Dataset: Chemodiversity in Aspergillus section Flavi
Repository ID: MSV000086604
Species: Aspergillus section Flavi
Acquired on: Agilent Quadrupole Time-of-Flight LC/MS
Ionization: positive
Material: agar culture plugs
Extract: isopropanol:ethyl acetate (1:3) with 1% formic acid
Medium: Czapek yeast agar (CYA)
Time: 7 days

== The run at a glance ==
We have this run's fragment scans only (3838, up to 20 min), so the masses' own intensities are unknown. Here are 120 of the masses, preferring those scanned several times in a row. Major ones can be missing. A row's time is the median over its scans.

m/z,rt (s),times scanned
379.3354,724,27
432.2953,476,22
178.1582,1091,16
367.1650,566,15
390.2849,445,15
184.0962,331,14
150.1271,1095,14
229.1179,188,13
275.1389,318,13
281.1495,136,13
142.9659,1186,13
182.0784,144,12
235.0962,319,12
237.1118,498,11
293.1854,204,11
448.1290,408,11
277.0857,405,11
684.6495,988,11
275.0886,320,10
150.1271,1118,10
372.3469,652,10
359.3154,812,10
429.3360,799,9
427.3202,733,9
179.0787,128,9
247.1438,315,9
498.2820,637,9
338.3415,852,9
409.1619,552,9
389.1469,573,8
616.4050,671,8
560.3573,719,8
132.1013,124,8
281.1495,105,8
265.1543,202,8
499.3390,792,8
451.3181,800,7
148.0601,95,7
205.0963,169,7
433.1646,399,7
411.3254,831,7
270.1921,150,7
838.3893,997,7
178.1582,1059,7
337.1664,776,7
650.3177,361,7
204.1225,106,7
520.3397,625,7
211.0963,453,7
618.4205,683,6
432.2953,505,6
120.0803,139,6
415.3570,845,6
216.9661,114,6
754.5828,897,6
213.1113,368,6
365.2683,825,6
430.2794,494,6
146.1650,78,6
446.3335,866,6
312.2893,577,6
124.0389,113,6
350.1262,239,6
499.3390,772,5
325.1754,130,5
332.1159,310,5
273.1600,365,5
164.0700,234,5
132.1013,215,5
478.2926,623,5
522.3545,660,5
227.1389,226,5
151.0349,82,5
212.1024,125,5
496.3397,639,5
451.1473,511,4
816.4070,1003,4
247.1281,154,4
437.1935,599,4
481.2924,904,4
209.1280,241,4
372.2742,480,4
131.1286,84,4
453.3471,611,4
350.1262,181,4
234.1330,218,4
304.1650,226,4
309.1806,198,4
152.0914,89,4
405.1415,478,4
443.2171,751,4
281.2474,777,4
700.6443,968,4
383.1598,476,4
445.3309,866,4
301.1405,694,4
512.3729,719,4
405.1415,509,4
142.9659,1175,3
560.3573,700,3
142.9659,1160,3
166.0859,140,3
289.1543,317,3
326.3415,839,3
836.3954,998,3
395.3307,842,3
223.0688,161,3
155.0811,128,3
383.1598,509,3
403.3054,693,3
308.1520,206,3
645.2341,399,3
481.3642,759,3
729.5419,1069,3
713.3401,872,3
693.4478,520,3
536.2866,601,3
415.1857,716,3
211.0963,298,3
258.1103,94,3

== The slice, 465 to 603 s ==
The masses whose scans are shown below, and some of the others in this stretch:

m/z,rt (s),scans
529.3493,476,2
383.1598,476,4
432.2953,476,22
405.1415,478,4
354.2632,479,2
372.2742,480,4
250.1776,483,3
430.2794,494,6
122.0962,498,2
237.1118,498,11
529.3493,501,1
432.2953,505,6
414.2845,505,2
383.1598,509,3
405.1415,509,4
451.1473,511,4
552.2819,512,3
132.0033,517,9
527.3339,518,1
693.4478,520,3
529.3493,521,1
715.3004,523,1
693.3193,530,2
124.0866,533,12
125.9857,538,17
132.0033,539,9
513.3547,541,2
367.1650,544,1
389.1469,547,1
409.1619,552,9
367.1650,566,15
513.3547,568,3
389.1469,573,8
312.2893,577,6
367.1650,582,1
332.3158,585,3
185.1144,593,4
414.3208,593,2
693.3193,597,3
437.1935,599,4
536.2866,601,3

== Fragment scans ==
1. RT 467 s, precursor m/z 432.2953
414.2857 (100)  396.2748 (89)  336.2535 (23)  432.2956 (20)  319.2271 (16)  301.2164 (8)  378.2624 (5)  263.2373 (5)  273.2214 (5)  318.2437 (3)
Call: Likely formula C22H41NO7 ([M+H]+, ion C22H42NO7+). (p = 0.72).
Possible structures for C22H41NO7 [M+H]+ (probability):
- 4-acetyloxy-2-amino-3,5,14-trihydroxyicos-6-enoic acid, CCCCCCC(O)CCCCCCC=CC(O)C(OC(C)=O)C(O)C(N)C(=O)O (0.06)
- Sphingofungin C, CCCCCCC(O)CCCCCCC=CC(OC(C)=O)C(O)C(O)C(N)C(=O)O (0.04)
- other (0.90)
Peak formulas, by exact mass:
- 263.2373 = C18H31O+ loss of C4H11NO6
- 273.2214 = C19H29O+
- 301.2164 = C20H29O2+
- 319.2271 = C20H31O3+
- 336.2535 = C20H34NO3+
- 378.2624 = C22H36NO4+ loss of 3 H2O
- 396.2748 = C22H38NO5+ loss of 2 H2O
- 414.2857 = C22H40NO6+ loss of H2O
- 432.2956 = C22H42NO7+ precursor

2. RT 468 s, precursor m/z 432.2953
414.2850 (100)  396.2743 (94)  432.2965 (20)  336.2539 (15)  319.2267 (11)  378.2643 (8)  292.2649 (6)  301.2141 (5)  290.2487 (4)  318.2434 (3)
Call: Likely formula C22H41NO7 ([M+H]+, ion C22H42NO7+). (p = 0.73).
Possible structures for C22H41NO7 [M+H]+ (probability):
- 4-acetyloxy-2-amino-3,5,14-trihydroxyicos-6-enoic acid, CCCCCCC(O)CCCCCCC=CC(O)C(OC(C)=O)C(O)C(N)C(=O)O (0.06)
- Sphingofungin C, CCCCCCC(O)CCCCCCC=CC(OC(C)=O)C(O)C(O)C(N)C(=O)O (0.04)
- other (0.90)
Peak formulas, by exact mass:
- 301.2141 = C20H29O2+
- 319.2267 = C20H31O3+
- 336.2539 = C20H34NO3+
- 378.2643 = C22H36NO4+ loss of 3 H2O
- 396.2743 = C22H38NO5+ loss of 2 H2O
- 414.2850 = C22H40NO6+ loss of H2O
- 432.2965 = C22H42NO7+ precursor

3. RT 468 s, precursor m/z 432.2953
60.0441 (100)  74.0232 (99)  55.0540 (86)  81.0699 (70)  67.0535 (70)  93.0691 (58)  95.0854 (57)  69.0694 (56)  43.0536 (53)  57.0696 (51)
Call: Likely formula C22H41NO7 ([M+H]+, ion C22H42NO7+). (p = 0.96).
Possible structures for C22H41NO7 [M+H]+ (probability):
- Sphingofungin C, CCCCCCC(O)CCCCCCC=CC(OC(C)=O)C(O)C(O)C(N)C(=O)O (0.19)
- 4-acetyloxy-2-amino-3,5,14-trihydroxyicos-6-enoic acid, CCCCCCC(O)CCCCCCC=CC(O)C(OC(C)=O)C(O)C(N)C(=O)O (0.06)
- other (0.75)
Peak formulas, by exact mass:
- 43.0536 = C3H7+
- 55.0540 = C4H7+
- 57.0696 = C4H9+
- 60.0441 = C2H6NO+
- 67.0535 = C5H7+
- 69.0694 = C5H9+
- 74.0232 = C2H4NO2+
- 81.0699 = C6H9+
- 93.0691 = C7H9+
- 95.0854 = C7H11+

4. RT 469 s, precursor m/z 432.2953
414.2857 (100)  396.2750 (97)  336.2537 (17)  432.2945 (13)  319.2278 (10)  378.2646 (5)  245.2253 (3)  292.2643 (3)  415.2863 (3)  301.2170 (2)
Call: Likely formula C22H41NO7 ([M+H]+, ion C22H42NO7+). (p = 0.73).
Possible structures for C22H41NO7 [M+H]+ (probability):
- 4-acetyloxy-2-amino-3,5,14-trihydroxyicos-6-enoic acid, CCCCCCC(O)CCCCCCC=CC(O)C(OC(C)=O)C(O)C(N)C(=O)O (0.06)
- Sphingofungin C, CCCCCCC(O)CCCCCCC=CC(OC(C)=O)C(O)C(O)C(N)C(=O)O (0.04)
- other (0.90)
Peak formulas, by exact mass:
- 336.2537 = C20H34NO3+
- 378.2646 = C22H36NO4+ loss of 3 H2O
- 396.2750 = C22H38NO5+ loss of 2 H2O
- 414.2857 = C22H40NO6+ loss of H2O
- 432.2945 = C22H42NO7+ precursor

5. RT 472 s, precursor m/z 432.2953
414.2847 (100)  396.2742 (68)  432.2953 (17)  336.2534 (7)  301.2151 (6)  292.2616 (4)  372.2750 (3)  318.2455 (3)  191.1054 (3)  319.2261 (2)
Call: Likely formula C22H41NO7 ([M+H]+, ion C22H42NO7+). (p = 0.72).
Possible structures for C22H41NO7 [M+H]+ (probability):
- 4-acetyloxy-2-amino-3,5,14-trihydroxyicos-6-enoic acid, CCCCCCC(O)CCCCCCC=CC(O)C(OC(C)=O)C(O)C(N)C(=O)O (0.06)
- Sphingofungin C, CCCCCCC(O)CCCCCCC=CC(OC(C)=O)C(O)C(O)C(N)C(=O)O (0.04)
- other (0.90)
Peak formulas, by exact mass:
- 301.2151 = C20H29O2+
- 336.2534 = C20H34NO3+
- 396.2742 = C22H38NO5+ loss of 2 H2O
- 414.2847 = C22H40NO6+ loss of H2O
- 432.2953 = C22H42NO7+ precursor

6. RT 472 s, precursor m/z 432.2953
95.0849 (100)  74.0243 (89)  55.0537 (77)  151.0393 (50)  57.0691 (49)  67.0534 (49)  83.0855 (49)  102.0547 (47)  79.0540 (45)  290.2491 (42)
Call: Likely formula C22H41NO7 ([M+H]+, ion C22H42NO7+). (p = 0.96).
Possible structures for C22H41NO7 [M+H]+ (probability):
- Sphingofungin C, CCCCCCC(O)CCCCCCC=CC(OC(C)=O)C(O)C(O)C(N)C(=O)O (0.36)
- 4-acetyloxy-2-amino-3,5,14-trihydroxyicos-6-enoic acid, CCCCCCC(O)CCCCCCC=CC(O)C(OC(C)=O)C(O)C(N)C(=O)O (0.20)
- other (0.44)
Peak formulas, by exact mass:
- 55.0537 = C4H7+
- 57.0691 = C4H9+
- 67.0534 = C5H7+
- 74.0243 = C2H4NO2+
- 79.0540 = C6H7+
- 83.0855 = C6H11+
- 95.0849 = C7H11+
- 102.0547 = C4H8NO2+
- 151.0393 = C8H7O3+

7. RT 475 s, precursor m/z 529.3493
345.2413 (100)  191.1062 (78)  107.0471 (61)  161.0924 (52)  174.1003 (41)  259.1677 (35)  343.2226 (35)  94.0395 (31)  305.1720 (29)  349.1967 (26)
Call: Low-mass fragments fit 94.0395 C4H4N3+.

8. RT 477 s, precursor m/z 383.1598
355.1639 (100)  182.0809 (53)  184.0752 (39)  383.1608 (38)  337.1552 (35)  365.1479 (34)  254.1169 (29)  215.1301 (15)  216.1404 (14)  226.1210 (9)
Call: Ion C21H23N2O5+; neutral C21H22N2O5, RDBE 12; structure open.
Peak formulas, by exact mass:
- 182.0809 = C9H12NO3+
- 184.0752 = C12H10NO+ loss of C9H13NO4
- 215.1301 = C14H17NO+•
- 226.1210 = C15H16NO+ loss of C6H7NO4
- 254.1169 = C16H16NO2+ loss of C5H7NO3
- 337.1552 = C20H21N2O3+ loss of CH2O2
- 355.1639 = C20H23N2O4+ loss of CO
- 365.1479 = C21H21N2O4+ loss of H2O
- 383.1608 = C21H23N2O5+ precursor

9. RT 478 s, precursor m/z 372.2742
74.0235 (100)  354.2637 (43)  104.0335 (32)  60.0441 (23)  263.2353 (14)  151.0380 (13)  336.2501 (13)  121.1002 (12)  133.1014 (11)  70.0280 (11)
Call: Ion formula C20H38NO5+; adduct and structure open. (p = 1.00).
Peak formulas, by exact mass:
- 60.0441 = C2H6NO+
- 70.0280 = C3H4NO+
- 74.0235 = C2H4NO2+
- 104.0335 = C3H6NO3+
- 121.1002 = C9H13+
- 133.1014 = C10H13+
- 151.0380 = C8H7O3+
- 263.2353 = C18H31O+ loss of C2H7NO4
- 354.2637 = C20H36NO4+ loss of H2O

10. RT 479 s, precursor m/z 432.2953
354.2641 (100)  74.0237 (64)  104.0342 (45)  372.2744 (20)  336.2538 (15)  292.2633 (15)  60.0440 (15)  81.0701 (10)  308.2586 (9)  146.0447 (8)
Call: Likely formula C22H41NO7 ([M+H]+, ion C22H42NO7+). (p = 0.93).
Possible structures for C22H41NO7 [M+H]+ (probability):
- Sphingofungin C, CCCCCCC(O)CCCCCCC=CC(OC(C)=O)C(O)C(O)C(N)C(=O)O (0.21)
- 4-acetyloxy-2-amino-3,5,14-trihydroxyicos-6-enoic acid, CCCCCCC(O)CCCCCCC=CC(O)C(OC(C)=O)C(O)C(N)C(=O)O (0.04)
- other (0.75)
Peak formulas, by exact mass:
- 60.0440 = C2H6NO+
- 74.0237 = C2H4NO2+
- 81.0701 = C6H9+
- 104.0342 = C3H6NO3+
- 146.0447 = C5H8NO4+
- 292.2633 = C19H34NO+ loss of C3H8O6
- 308.2586 = C19H34NO2+ loss of C3H8O5
- 336.2538 = C20H34NO3+
- 354.2641 = C20H36NO4+ loss of C2H6O3
- 372.2744 = C20H38NO5+ loss of C2H4O2

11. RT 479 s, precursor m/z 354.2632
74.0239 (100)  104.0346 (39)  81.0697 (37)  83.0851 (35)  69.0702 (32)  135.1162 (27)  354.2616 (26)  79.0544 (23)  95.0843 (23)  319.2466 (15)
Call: Ion formula C20H36NO4+; adduct and structure open. (p = 1.00).
Peak formulas, by exact mass:
- 69.0702 = C5H9+
- 74.0239 = C2H4NO2+
- 79.0544 = C6H7+
- 81.0697 = C6H9+
- 83.0851 = C6H11+
- 95.0843 = C7H11+
- 104.0346 = C3H6NO3+
- 135.1162 = C10H15+
- 354.2616 = C20H36NO4+ precursor

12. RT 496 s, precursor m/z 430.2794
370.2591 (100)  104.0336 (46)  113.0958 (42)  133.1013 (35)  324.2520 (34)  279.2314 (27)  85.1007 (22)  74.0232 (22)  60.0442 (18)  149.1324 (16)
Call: Likely formula C22H39NO7 ([M+H]+, ion C22H40NO7+). (p = 0.91).
Possible structures for C22H39NO7 [M+H]+ (probability):
- CCCCCCC(=O)CCCCCCC=CC(OC(C)=O)C(O)C(O)C(N)C(=O)O (in silico) (0.11)
- CCCCCCC(=O)CCCCCCC=CC(O)C(OC(C)=O)C(O)C(N)C(=O)O (in silico) (0.04)
- other (0.85)
Peak formulas, by exact mass:
- 60.0442 = C2H6NO+
- 74.0232 = C2H4NO2+
- 85.1007 = C6H13+
- 104.0336 = C3H6NO3+
- 113.0958 = C7H13O+
- 133.1013 = C10H13+
- 149.1324 = C11H17+
- 279.2314 = C18H31O2+ loss of C4H9NO5
- 324.2520 = C19H34NO3+ loss of C3H6O4
- 370.2591 = C20H36NO5+ loss of C2H4O2

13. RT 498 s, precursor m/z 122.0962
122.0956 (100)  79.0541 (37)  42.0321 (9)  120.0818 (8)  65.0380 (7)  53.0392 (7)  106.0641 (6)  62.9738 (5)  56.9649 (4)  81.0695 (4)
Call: [M+H]+ of C8H11N; a weak lead is 2,4,6-Trimethylpyridine, Cc1cc(C)nc(C)c1 or something close to it. (p = 0.51).
Possible structures for C8H11N [M+H]+ (probability):
- 2,4,6-Trimethylpyridine, Cc1cc(C)nc(C)c1 (0.44)
- 2,3,6-trimethylpyridine, Cc1ccc(C)c(C)n1 (0.05)
- other (0.51)
Peak formulas, by exact mass:
- 53.0392 = C4H5+ loss of C4H7N
- 65.0380 = C5H5+ loss of C3H7N
- 79.0541 = C6H7+ loss of C2H5N
- 81.0695 = C6H9+ loss of C2H3N
- 106.0641 = C7H8N+ loss of CH4
- 122.0956 = C8H12N+ precursor

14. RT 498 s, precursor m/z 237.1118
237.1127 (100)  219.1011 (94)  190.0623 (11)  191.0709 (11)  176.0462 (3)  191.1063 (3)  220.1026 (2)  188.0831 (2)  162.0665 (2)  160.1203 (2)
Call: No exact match. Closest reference: Citrinin, CC1=c2c(C)c(O)c(C(=O)O)c(O)c2=COC1C ([M+H]+ 251.0914), shifted by -13.9793 (+H2 -O). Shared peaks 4, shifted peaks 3. That gives C13H16O4 ([M+H]+). The link is tentative.
Peak formulas, by exact mass:
- 190.0623 = C11H10O3+•
- 191.1063 = C12H15O2+ loss of CH2O2
- 219.1011 = C13H15O3+ loss of H2O
- 237.1127 = C13H17O4+ precursor

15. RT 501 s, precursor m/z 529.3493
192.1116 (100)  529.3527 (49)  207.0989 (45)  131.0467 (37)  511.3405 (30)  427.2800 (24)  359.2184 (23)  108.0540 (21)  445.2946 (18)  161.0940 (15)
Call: Ion formula probably C30H50NaO6+. (p = 0.70).
Peak formulas, by exact mass:
- 131.0467 = C7H8NaO+
- 161.0940 = C9H14NaO+
- 207.0989 = C10H16NaO3+
- 359.2184 = C20H32NaO4+ loss of C10H18O2
- 427.2800 = C25H40NaO4+ loss of C5H10O2
- 445.2946 = C27H41O5+
- 529.3527 = C30H50NaO6+ precursor

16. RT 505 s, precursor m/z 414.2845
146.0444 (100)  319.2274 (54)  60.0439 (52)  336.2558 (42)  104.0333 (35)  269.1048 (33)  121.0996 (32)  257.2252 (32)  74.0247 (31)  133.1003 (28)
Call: Ion formula C22H40NO6+; adduct and structure open. (p = 0.99).
Possible structures for C22H41NO7 [M+H-H2O]+ (probability):
- 4-acetyloxy-2-amino-3,5,14-trihydroxyicos-6-enoic acid, CCCCCCC(O)CCCCCCC=CC(O)C(OC(C)=O)C(O)C(N)C(=O)O (0.22)
- Sphingofungin D, CCCCCCC(O)CCCCCCC=CC(O)C(O)C(O)C(NC(C)=O)C(=O)O (0.06)
- Sphingofungin C, CCCCCCC(O)CCCCCCC=CC(OC(C)=O)C(O)C(O)C(N)C(=O)O (0.05)
- other (0.67)
Peak formulas, by exact mass:
- 60.0439 = C2H6NO+
- 104.0333 = C3H6NO3+
- 133.1003 = C10H13+
- 146.0444 = C5H8NO4+
- 257.2252 = C19H29+
- 319.2274 = C20H31O3+

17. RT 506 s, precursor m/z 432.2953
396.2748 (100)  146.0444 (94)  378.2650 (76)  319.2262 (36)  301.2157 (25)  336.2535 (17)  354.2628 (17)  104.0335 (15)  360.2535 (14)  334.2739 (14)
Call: Likely formula C22H41NO7 ([M+H]+, ion C22H42NO7+). (p = 0.97).
Possible structures for C22H41NO7 [M+H]+ (probability):
- Sphingofungin D, CCCCCCC(O)CCCCCCC=CC(O)C(O)C(O)C(NC(C)=O)C(=O)O (0.09)
- 4-acetyloxy-2-amino-3,5,14-trihydroxyicos-6-enoic acid, CCCCCCC(O)CCCCCCC=CC(O)C(OC(C)=O)C(O)C(N)C(=O)O (0.09)
- other (0.82)
Peak formulas, by exact mass:
- 104.0335 = C3H6NO3+
- 146.0444 = C5H8NO4+
- 301.2157 = C20H29O2+
- 319.2262 = C20H31O3+
- 334.2739 = C21H36NO2+
- 336.2535 = C20H34NO3+
- 354.2628 = C20H36NO4+ loss of C2H6O3
- 360.2535 = C22H34NO3+
- 396.2748 = C22H38NO5+ loss of 2 H2O

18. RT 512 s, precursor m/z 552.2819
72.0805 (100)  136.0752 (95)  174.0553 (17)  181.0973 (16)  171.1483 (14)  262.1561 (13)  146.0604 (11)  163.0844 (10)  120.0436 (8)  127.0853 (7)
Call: Ion formula C29H38N5O6+; adduct and structure open. (p = 0.93).
Peak formulas, by exact mass:
- 72.0805 = C4H10N+
- 120.0436 = C7H6NO+
- 136.0752 = C8H10NO+
- 146.0604 = C9H8NO+
- 171.1483 = C9H19N2O+
- 174.0553 = C10H8NO2+
- 181.0973 = C9H13N2O2+
- 262.1561 = C16H22O3+•

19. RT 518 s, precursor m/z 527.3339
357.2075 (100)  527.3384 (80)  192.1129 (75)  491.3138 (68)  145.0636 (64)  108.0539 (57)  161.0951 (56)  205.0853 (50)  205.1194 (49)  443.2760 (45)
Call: Losses from the precursor: 2 H2O to 491.3138.

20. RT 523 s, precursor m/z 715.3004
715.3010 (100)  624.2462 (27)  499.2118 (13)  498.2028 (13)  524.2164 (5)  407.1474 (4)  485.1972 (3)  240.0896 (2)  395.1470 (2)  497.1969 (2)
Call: Ion formula probably C42H40N6NaO4+. (p = 0.69). Likely class: Indoles and derivatives.
Possible structures for C42H40N6O4 [M+Na]+ (probability):
- CN1C(=O)C(Cc2c[nH]c3ccc(C45CC6C(=O)N(C)C(Cc7ccccc7)C(=O)N6C4Nc4ccccc45)cc23)NC(=O)C1Cc1ccccc1 (0.12)
- CN1C(=O)C(Cc2c[nH]c3cc(C45CC6C(=O)N(C)C(Cc7ccccc7)C(=O)N6C4Nc4ccccc45)ccc23)NC(=O)C1Cc1ccccc1 (0.08)
- CN1C(=O)C(Cc2cn(C34CC5C(=O)N(C)C(Cc6ccccc6)C(=O)N5C3Nc3ccccc34)c3ccccc23)NC(=O)C1Cc1ccccc1 (0.04)
- CN1C(=O)C(Cc2c[nH]c3c(C45CC6C(=O)N(C)C(Cc7ccccc7)C(=O)N6C4Nc4ccccc45)cccc23)NC(=O)C1Cc1ccccc1 (in silico) (0.04)
- other (0.72)

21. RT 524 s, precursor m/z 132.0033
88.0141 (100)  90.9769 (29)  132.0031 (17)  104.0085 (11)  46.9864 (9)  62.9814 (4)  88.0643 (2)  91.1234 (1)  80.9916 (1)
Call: Reads as inorganic or metal-containing ion. A better scan would help confirm this. (p = 0.78)

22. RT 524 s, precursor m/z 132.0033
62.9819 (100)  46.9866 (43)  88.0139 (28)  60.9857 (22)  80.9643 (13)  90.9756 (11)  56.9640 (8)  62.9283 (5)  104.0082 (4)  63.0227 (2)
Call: Reads as inorganic or metal-containing ion. (p = 0.80)

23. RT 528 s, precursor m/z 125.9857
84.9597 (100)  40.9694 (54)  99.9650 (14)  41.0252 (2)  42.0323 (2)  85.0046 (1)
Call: Reads as inorganic or metal-containing ion. (p = 0.80)

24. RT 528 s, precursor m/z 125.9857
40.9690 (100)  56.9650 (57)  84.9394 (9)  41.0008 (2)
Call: Reads as inorganic or metal-containing ion. A better scan would help confirm this. (p = 0.78)

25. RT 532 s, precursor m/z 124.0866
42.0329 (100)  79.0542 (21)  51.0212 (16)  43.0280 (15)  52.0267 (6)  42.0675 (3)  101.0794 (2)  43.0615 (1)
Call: Likely formula C6H9N3 ([M+H]+, ion C6H10N3+). (p = 0.70).
Possible structures for C6H9N3 [M+H]+ (probability):
- benzene-1,3,5-triamine, Nc1cc(N)cc(N)c1 (0.19)
- 3-azido-1-methylcyclopentene, CC1=CC(N=[N+]=[N-])CC1 (0.03)
- other (0.78)
Peak formulas, by exact mass:
- 42.0329 = C2H4N+ loss of C4H6N2

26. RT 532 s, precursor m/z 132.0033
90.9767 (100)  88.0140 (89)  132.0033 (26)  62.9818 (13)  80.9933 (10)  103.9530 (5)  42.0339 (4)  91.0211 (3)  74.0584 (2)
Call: Reads as salt cluster ion (C3H4NO2Na2+). A better scan would help confirm this. (p = 0.95)

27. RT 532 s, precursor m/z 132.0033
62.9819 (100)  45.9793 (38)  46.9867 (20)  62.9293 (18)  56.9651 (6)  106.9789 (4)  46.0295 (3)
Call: Reads as inorganic or metal-containing ion. (p = 0.80)

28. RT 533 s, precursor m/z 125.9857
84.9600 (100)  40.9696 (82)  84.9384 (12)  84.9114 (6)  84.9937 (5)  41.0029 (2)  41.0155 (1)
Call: Reads as inorganic or metal-containing ion. A better scan would help confirm this. (p = 0.78)

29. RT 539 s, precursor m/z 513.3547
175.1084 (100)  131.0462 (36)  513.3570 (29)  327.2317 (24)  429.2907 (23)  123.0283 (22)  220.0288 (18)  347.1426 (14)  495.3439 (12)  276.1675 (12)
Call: Losses from the precursor: H2O to 495.3439. Candidate ion formulas, none certain: C30H50NaO5+ 0.27.

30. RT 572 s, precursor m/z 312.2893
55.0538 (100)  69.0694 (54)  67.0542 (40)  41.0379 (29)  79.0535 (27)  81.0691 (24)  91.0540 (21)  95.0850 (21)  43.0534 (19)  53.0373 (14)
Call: Likely formula C19H37NO2 ([M+H]+, ion C19H38NO2+). (p = 0.93).
Peak formulas, by exact mass:
- 41.0379 = C3H5+
- 43.0534 = C3H7+
- 55.0538 = C4H7+
- 67.0542 = C5H7+
- 69.0694 = C5H9+
- 79.0535 = C6H7+
- 81.0691 = C6H9+
- 91.0540 = C7H7+
- 95.0850 = C7H11+

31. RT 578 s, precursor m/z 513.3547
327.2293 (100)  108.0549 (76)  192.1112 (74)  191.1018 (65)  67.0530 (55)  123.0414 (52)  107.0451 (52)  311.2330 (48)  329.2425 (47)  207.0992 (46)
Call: Tentatively Cycloastragenol, CC(C)(O)C1CCC(C)(C2C(O)CC3(C)C4CC(O)C5C(C)(C)C(O)CCC56CC46CCC23C)O1 (C30H50O5, [M+Na]+). (p = 0.56).
Possible structures for C30H50O5 [M+Na]+ (probability):
- Cycloastragenol, CC(C)(O)C1CCC(C)(C2C(O)CC3(C)C4CC(O)C5C(C)(C)C(O)CCC56CC46CCC23C)O1 (0.56)
- other (0.44)
Peak formulas, by exact mass:
- 123.0414 = C5H8NaO2+
- 207.0992 = C10H16NaO3+
- 311.2330 = C20H32NaO+
- 329.2425 = C20H34NaO2+ loss of C10H16O3

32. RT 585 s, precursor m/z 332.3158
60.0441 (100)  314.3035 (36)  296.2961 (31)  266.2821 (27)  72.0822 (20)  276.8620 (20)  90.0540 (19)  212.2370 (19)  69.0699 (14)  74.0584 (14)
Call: Ion formula C19H42NO3+; adduct and structure open. (p = 0.95).
Peak formulas, by exact mass:
- 60.0441 = C2H6NO+
- 69.0699 = C5H9+
- 90.0540 = C3H8NO2+
- 212.2370 = C14H30N+ loss of C5H12O3
- 266.2821 = C18H36N+
- 314.3035 = C19H40NO2+ loss of H2O

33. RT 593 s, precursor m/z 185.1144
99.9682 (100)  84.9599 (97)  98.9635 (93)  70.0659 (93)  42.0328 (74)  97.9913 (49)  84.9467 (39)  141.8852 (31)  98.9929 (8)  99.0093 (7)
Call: Reads as inorganic or metal-containing ion. A better scan would help confirm this. (p = 0.78)

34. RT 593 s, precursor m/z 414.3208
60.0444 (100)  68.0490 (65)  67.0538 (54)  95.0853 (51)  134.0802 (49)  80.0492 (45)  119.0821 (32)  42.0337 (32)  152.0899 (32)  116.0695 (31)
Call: Ion formula probably C23H44NO5+. (p = 0.67).
Possible structures for C23H40O5 [M+NH4]+ (probability):
- Pimilprost, CCCCC(C)CC(O)C=CC1C(O)CC2CC(CCOCC(=O)OC)CC21 (0.07)
- other (0.93)
Peak formulas, by exact mass:
- 42.0337 = C2H4N+
- 60.0444 = C2H6NO+
- 67.0538 = C5H7+
- 68.0490 = C4H6N+
- 80.0492 = C5H6N+
- 95.0853 = C7H11+
- 116.0695 = C5H10NO2+
- 134.0802 = C5H12NO3+

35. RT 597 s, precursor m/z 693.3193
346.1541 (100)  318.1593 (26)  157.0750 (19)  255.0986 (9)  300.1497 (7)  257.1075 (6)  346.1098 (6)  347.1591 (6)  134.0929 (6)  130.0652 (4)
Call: Ion formula C42H41N6O4+; adduct and structure open. (p = 0.95). Likely class: Indoles and derivatives.
Peak formulas, by exact mass:
- 130.0652 = C9H8N+
- 134.0929 = C4H12N3O2+
- 157.0750 = C10H9N2+
- 255.0986 = C12H11N6O+
- 257.1075 = C18H13N2+
- 318.1593 = C20H20N3O+
- 346.1541 = C21H20N3O2+

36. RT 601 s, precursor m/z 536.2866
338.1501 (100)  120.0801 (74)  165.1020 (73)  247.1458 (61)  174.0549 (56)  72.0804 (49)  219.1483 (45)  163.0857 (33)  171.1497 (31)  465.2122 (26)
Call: Ion formula probably C29H38N5O5+. A better scan would help confirm this. (p = 0.75).
Peak formulas, by exact mass:
- 72.0804 = C4H10N+
- 120.0801 = C8H10N+
- 163.0857 = C9H11N2O+
- 165.1020 = C9H13N2O+
- 171.1497 = C9H19N2O+
- 174.0549 = C10H8NO2+
- 219.1483 = C13H19N2O+
- 465.2122 = C25H29N4O5+ loss of C4H9N

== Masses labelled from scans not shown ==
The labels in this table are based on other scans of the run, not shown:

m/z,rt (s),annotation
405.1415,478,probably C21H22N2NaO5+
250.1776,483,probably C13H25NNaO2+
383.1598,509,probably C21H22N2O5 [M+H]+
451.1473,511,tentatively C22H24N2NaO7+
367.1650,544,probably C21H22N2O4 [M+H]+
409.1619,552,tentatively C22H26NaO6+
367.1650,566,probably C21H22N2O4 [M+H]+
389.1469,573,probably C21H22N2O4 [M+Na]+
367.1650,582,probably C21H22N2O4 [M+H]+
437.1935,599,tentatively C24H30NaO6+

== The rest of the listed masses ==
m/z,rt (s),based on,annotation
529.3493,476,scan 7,unlabelled
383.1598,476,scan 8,C21H23N2O5+
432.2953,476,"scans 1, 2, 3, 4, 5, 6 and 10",probably C22H41NO7 [M+H]+
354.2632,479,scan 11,C20H36NO4+
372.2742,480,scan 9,C20H38NO5+
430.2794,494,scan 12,probably C22H39NO7 [M+H]+
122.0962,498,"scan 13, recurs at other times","tentatively 2,4,6-Trimethylpyridine or an isomer, C8H11N [M+H]+, usually a lab contaminant (perhaps background, or a peak's tail)"
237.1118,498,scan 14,probably C13H16O4 [M+H]+
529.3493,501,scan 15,tentatively C30H50NaO6+
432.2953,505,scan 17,probably C22H41NO7 [M+H]+
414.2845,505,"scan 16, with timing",probably [M+H-H2O]+ of the molecule that gives 432.2953 (C22H41NO7)
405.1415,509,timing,probably [M+Na]+ of the molecule that gives 383.1598 (C21H22N2O5)
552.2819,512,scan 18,C29H38N5O6+
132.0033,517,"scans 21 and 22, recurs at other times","probably an inorganic or metal-containing ion (perhaps background, or a peak's tail)"
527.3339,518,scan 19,unlabelled
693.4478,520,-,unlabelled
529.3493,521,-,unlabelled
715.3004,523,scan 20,tentatively C42H40N6NaO4+
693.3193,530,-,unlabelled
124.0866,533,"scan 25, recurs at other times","probably C6H9N3 [M+H]+ (perhaps background, or a peak's tail)"
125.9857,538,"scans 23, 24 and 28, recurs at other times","probably an inorganic or metal-containing ion (perhaps background, or a peak's tail)"
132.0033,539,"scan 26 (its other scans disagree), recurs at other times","probably a salt cluster ion (perhaps background, or a peak's tail)"
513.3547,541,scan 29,unlabelled
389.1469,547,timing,probably [M+Na]+ of the molecule that gives 367.1650 (C21H22N2O4)
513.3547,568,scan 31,"tentatively Cycloastragenol, C30H50O5 [M+Na]+"
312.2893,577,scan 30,probably C19H37NO2 [M+H]+
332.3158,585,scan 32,C19H42NO3+
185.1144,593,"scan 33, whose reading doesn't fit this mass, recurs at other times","unlabelled (perhaps background, or a peak's tail)"
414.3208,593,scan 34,tentatively C23H44NO5+
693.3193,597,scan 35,C42H41N6O4+
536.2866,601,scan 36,tentatively C29H38N5O5+

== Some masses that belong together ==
- At 505 s, 2 masses probably come from one molecule, C22H41NO7: 432.2953 [M+H]+ and 414.2845 [M+H-H2O]+.
- At 509 s, 2 masses probably come from one molecule, C21H22N2O5: 383.1598 [M+H]+ and 405.1415 [M+Na]+.
- At 544 s, 2 masses probably come from one molecule, C21H22N2O4: 367.1650 [M+H]+ and 389.1469 [M+Na]+.